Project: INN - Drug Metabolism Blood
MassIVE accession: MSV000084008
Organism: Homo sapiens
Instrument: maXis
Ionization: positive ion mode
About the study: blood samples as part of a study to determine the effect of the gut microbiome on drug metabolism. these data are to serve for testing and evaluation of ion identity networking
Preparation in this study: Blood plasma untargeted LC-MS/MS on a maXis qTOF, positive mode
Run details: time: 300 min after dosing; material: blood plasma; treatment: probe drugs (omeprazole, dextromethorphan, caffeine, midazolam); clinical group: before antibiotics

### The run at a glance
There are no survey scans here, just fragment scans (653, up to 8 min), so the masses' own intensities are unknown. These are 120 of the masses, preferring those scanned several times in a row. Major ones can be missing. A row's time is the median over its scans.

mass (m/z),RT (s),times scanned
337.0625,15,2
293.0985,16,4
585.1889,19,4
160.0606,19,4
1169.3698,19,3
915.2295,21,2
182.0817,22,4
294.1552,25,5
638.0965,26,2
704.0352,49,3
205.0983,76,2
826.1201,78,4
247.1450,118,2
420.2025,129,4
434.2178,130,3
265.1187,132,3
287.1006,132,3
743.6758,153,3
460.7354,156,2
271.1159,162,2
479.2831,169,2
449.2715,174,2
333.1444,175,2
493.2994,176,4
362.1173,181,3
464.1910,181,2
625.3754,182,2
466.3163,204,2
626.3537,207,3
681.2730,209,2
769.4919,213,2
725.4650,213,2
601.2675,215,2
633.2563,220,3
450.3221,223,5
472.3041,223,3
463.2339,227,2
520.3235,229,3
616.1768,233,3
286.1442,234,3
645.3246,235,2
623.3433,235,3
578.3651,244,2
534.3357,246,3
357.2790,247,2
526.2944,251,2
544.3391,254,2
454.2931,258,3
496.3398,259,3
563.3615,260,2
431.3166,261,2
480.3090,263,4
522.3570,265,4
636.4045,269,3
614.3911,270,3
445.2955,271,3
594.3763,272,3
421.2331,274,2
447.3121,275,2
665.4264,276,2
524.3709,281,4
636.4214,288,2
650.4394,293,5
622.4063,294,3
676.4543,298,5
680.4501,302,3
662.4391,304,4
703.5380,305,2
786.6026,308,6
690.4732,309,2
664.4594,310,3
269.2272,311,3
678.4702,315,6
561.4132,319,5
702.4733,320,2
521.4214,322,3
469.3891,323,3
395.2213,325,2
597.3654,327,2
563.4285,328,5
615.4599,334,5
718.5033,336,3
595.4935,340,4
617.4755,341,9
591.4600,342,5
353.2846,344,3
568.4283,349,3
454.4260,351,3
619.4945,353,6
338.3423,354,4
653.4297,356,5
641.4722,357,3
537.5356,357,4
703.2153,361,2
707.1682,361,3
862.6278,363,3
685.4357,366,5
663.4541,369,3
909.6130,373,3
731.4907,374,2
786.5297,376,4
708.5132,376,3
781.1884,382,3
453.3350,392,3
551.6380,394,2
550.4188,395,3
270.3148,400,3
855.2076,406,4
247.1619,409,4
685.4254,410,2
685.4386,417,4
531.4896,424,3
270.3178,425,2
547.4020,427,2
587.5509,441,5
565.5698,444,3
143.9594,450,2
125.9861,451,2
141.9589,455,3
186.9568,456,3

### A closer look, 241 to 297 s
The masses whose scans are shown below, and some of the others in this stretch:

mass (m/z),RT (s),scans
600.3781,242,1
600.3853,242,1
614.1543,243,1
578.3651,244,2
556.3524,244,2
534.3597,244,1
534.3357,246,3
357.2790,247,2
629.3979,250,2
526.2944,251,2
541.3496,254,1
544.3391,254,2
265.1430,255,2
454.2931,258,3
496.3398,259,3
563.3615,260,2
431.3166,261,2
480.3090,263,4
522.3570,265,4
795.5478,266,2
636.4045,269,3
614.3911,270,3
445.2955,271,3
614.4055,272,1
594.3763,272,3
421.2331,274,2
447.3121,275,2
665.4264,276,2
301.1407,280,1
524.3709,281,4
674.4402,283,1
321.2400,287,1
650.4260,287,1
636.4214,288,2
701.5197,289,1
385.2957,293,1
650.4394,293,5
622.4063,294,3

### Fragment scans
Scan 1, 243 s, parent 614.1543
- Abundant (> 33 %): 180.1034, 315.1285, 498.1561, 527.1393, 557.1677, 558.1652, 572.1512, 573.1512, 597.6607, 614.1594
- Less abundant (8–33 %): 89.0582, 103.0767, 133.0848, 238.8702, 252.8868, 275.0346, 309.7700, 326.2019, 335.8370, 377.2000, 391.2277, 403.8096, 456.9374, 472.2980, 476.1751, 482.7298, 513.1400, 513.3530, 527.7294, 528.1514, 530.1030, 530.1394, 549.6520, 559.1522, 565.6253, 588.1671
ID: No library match. No formula scored well. Losses from the precursor: C3H2O3 to 528.1514. Fragments with one fitting formula: 89.0582 C4H9O2+.

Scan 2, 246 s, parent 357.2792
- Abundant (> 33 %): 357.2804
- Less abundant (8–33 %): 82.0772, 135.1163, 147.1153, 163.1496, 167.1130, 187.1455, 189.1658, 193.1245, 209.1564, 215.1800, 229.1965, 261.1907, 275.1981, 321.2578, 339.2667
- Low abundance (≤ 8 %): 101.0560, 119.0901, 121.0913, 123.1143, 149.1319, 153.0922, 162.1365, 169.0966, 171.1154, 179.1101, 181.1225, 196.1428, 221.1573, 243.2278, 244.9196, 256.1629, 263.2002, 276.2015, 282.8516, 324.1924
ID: Best ion formula, uncertain: C24H37O2+. Estimated probability 0.80.
Assigned peaks:
- 357.2804 C24H37O2+ precursor
- 339.2667 C24H35O+ loss of H2O
- 321.2578 C24H33+ loss of 2 H2O
- 275.1981 C18H27O2+ loss of C6H10
- 263.2002 C17H27O2+ loss of C7H10
- 229.1965 C17H25+
- 215.1800 C16H23+
- 193.1245 C12H17O2+
- 189.1658 C14H21+
- 181.1225 C11H17O2+
- 171.1154 C13H15+
- 163.1496 C12H19+
- 153.0922 C9H13O2+
- 149.1319 C11H17+
- 147.1153 C11H15+
- 135.1163 C10H15+

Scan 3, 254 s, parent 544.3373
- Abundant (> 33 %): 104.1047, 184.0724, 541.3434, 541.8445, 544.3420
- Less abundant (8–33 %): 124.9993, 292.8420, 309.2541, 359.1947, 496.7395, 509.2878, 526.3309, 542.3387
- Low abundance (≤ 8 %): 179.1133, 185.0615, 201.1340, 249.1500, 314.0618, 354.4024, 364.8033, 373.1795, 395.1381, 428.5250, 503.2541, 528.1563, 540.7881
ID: Best ion formula, uncertain: C28H51NO7P+.

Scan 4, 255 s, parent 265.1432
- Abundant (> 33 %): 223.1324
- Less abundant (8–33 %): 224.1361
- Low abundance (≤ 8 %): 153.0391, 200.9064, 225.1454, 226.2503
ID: Composition C15H21O4+; not identified further. This scan alone may not settle the call. Estimated probability 0.98.
Assigned peaks:
- 223.1324 C13H19O3+ loss of C2H2O

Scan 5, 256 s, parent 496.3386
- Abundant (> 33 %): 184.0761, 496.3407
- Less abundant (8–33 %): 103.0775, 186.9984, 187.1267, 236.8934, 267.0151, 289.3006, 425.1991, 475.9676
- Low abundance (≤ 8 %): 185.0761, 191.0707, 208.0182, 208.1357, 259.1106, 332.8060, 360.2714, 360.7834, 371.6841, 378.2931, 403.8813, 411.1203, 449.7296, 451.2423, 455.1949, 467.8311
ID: Composition C24H51NO7P+; not identified further. This scan alone may not settle the call. Estimated probability 0.95.
Assigned peaks:
- 496.3407 C24H51NO7P+ precursor
- 208.1357 C12H18NO2+
- 191.0707 C11H11O3+
- 186.9984 C3H8O7P+
- 184.0761 C12H10NO+

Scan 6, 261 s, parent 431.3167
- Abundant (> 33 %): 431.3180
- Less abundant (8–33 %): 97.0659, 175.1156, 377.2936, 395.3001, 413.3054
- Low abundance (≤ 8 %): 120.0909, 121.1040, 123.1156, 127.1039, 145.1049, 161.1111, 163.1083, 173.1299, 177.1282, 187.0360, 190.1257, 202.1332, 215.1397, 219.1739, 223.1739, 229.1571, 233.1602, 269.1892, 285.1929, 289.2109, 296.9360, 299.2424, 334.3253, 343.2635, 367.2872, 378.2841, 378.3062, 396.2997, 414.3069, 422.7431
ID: Composition C27H43O4+; not identified further.

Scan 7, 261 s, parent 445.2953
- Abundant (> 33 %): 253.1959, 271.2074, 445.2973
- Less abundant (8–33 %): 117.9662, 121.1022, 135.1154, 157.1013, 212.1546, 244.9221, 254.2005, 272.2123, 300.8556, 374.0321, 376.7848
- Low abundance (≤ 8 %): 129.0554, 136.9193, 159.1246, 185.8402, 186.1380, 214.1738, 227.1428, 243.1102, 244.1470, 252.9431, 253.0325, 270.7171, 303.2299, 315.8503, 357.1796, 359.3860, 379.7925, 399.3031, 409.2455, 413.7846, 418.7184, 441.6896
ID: Best ion formula, uncertain: C27H41O5+. Estimated probability 0.55.
Structure candidates for C27H40O5 [M+H]+, most likely first:
- CC12CCC3C(CC=C4CC(OC(=O)CCCCCCC(=O)O)CCC43C)C1CCC2=O (0.31)
- something else (0.69)
Assigned peaks:
- 445.2973 C27H41O5+ precursor
- 303.2299 C20H31O2+
- 271.2074 C19H27O+
- 253.1959 C19H25+
- 227.1428 C16H19O+
- 157.1013 C12H13+
- 135.1154 C10H15+
- 129.0554 C6H9O3+
- 121.1022 C9H13+

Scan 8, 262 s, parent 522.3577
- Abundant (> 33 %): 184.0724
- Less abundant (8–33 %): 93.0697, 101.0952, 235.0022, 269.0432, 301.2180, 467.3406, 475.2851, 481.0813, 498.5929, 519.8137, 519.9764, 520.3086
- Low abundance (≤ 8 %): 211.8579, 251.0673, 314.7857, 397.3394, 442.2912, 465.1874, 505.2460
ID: Composition C26H53NO7P+; not identified further. Estimated probability 0.97. Likely class: Glycerophospholipids. This scan alone may not settle the call.
Assigned peaks:
- 442.2912 C20H45NO7P+ loss of C6H8
- 251.0673 C9H16O6P+
- 184.0724 C5H15NO4P+
- 101.0952 C6H13O+
- 93.0697 C7H9+

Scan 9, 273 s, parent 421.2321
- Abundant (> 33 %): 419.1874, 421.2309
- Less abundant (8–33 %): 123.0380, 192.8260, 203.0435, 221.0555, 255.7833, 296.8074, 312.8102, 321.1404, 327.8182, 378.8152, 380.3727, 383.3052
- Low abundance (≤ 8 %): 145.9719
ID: Best ion formula, uncertain: C18H39NaO7P+.

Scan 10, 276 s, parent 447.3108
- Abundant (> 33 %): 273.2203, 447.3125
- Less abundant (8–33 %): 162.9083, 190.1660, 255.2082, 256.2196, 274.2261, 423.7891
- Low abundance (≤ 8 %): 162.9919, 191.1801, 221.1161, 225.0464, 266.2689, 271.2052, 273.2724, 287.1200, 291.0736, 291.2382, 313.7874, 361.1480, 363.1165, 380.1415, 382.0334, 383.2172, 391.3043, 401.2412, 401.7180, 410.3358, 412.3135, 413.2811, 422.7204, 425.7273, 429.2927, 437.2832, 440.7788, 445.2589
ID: Best ion formula, uncertain: C27H43O5+. Estimated probability 0.56.
Structure candidates for C27H42O5 [M+H]+, most likely first:
- CC1COC2(OC3CC4C5CCC6CC(O)CCC6(C)C5CCC4(C)C3C2C)C(O)C1=O (0.15)
- something else (0.85)
Assigned peaks:
- 447.3125 C27H43O5+ precursor
- 273.2203 C19H29O+
- 271.2052 C19H27O+
- 255.2082 C19H27+
- 221.1161 C13H17O3+
- 191.1801 C14H23+

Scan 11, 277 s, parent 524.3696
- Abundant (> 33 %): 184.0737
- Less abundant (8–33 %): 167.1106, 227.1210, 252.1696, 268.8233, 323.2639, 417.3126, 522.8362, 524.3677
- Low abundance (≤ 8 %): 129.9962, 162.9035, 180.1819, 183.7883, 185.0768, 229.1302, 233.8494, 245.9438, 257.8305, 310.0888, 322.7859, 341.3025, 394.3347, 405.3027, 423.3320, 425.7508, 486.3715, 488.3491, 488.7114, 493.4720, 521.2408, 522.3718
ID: Best ion formula, uncertain: C26H55NO7P+. Estimated probability 0.58. Likely class: Glycerophospholipids.
Assigned peaks:
- 524.3677 C26H55NO7P+ precursor
- 417.3126 C23H46O4P+
- 405.3027 C25H41O4+
- 394.3347 C24H44NO3+
- 341.3025 C21H41O3+
- 252.1696 C11H27NO3P+

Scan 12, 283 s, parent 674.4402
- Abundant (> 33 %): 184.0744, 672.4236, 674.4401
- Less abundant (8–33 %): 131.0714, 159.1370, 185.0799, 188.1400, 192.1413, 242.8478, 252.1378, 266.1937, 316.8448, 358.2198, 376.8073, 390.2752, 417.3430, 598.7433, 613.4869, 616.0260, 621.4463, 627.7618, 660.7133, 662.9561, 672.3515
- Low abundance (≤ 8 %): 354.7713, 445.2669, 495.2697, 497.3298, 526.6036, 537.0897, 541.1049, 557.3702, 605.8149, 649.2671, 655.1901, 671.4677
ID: A weak lead: PS 29:1, C35H66NO10P, [M+H-H2O]+. Estimated probability 0.58.
Assigned peaks:
- 674.4401 C35H65NO9P+ precursor
- 497.3298 C24H50O8P+
- 495.2697 C23H44O9P+
- 390.2752 C20H41NO4P+
- 159.1370 C9H19O2+
- 131.0714 C6H11O3+

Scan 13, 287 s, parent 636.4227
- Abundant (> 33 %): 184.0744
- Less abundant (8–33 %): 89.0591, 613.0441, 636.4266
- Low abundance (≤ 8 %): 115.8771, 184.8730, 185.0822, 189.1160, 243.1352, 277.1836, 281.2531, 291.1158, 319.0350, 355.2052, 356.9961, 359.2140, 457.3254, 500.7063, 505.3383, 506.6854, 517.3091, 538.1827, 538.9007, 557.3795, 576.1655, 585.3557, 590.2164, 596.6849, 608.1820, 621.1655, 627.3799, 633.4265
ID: Best ion formula, uncertain: C32H63NO9P+. Estimated probability 0.55. Likely class: Glycerophospholipids.
Assigned peaks:
- 636.4266 C32H63NO9P+ precursor
- 185.0822 C9H13O4+

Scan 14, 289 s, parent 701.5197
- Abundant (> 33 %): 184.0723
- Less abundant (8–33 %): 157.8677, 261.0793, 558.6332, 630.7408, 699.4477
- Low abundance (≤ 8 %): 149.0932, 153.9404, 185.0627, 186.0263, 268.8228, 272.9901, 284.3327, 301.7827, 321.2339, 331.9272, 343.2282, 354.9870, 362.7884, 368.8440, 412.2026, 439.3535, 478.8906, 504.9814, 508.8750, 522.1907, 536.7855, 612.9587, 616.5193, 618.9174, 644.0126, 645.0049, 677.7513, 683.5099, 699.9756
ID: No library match. Candidate ion formulas, none certain: C38H73N2O7S+ 0.08.

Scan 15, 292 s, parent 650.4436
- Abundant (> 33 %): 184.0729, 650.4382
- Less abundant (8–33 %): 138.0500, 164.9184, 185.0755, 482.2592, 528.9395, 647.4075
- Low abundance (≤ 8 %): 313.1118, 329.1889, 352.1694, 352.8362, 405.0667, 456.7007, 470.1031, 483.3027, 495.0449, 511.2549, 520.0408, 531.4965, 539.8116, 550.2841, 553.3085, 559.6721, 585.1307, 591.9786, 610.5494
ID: A weak lead: PC 25:1;O, C33H64NO9P, [M+H]+. Estimated probability 0.58.
Assigned peaks:
- 650.4382 C33H65NO9P+ precursor
- 483.3027 C23H48O8P+
- 184.0729 C5H15NO4P+

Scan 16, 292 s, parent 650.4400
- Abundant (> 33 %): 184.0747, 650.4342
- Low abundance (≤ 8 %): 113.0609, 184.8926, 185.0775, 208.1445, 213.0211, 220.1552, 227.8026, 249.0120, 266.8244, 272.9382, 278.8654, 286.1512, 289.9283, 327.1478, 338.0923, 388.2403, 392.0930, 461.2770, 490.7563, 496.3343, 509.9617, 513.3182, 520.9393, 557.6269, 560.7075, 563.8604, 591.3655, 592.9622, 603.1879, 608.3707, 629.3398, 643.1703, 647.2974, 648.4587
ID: Probably PC 25:1;O, C33H64NO9P, as [M+H]+. Estimated probability 0.74.
Assigned peaks:
- 650.4342 C33H65NO9P+ precursor
- 113.0609 C6H9O2+

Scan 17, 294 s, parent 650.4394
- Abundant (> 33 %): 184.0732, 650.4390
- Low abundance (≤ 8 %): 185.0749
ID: A weak lead: PC 25:1;O, C33H64NO9P, [M+H]+. Estimated probability 0.54.
Assigned peaks:
- 650.4390 C33H65NO9P+ precursor
- 184.0732 C5H15NO4P+

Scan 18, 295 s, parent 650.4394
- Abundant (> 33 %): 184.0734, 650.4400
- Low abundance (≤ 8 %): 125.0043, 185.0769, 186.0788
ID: A weak lead: PC 25:1;O, C33H64NO9P, [M+H]+. Estimated probability 0.54.
Assigned peaks:
- 650.4400 C33H65NO9P+ precursor
- 184.0734 C5H15NO4P+

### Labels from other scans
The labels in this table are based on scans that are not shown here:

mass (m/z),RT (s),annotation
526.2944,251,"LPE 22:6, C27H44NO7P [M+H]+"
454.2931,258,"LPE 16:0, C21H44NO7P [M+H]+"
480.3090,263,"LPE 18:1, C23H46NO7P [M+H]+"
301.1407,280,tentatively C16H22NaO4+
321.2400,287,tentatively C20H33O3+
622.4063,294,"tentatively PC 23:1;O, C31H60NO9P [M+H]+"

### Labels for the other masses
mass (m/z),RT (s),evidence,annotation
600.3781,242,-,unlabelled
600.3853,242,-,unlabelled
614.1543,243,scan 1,unlabelled
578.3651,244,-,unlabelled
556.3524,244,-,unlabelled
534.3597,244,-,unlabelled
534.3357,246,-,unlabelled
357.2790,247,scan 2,tentatively C24H37O2+
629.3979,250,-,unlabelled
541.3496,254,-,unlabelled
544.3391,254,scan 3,tentatively C28H51NO7P+
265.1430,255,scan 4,probably C15H21O4+
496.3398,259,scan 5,probably C24H51NO7P+
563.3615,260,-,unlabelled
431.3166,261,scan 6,probably C27H43O4+
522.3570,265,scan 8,probably C26H53NO7P+
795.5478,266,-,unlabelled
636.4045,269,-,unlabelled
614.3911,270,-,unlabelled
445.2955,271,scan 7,tentatively C27H41O5+
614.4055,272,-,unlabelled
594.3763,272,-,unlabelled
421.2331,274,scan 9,tentatively C18H39NaO7P+
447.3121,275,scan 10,tentatively C27H43O5+
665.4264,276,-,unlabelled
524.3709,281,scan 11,tentatively C26H55NO7P+
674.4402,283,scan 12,"tentatively PS 29:1, C35H66NO10P [M+H-H2O]+"
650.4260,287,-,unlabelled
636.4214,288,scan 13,tentatively C32H63NO9P+
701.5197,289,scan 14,unlabelled
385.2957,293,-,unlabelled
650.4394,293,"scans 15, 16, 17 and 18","likely PC 25:1;O, C33H64NO9P [M+H]+"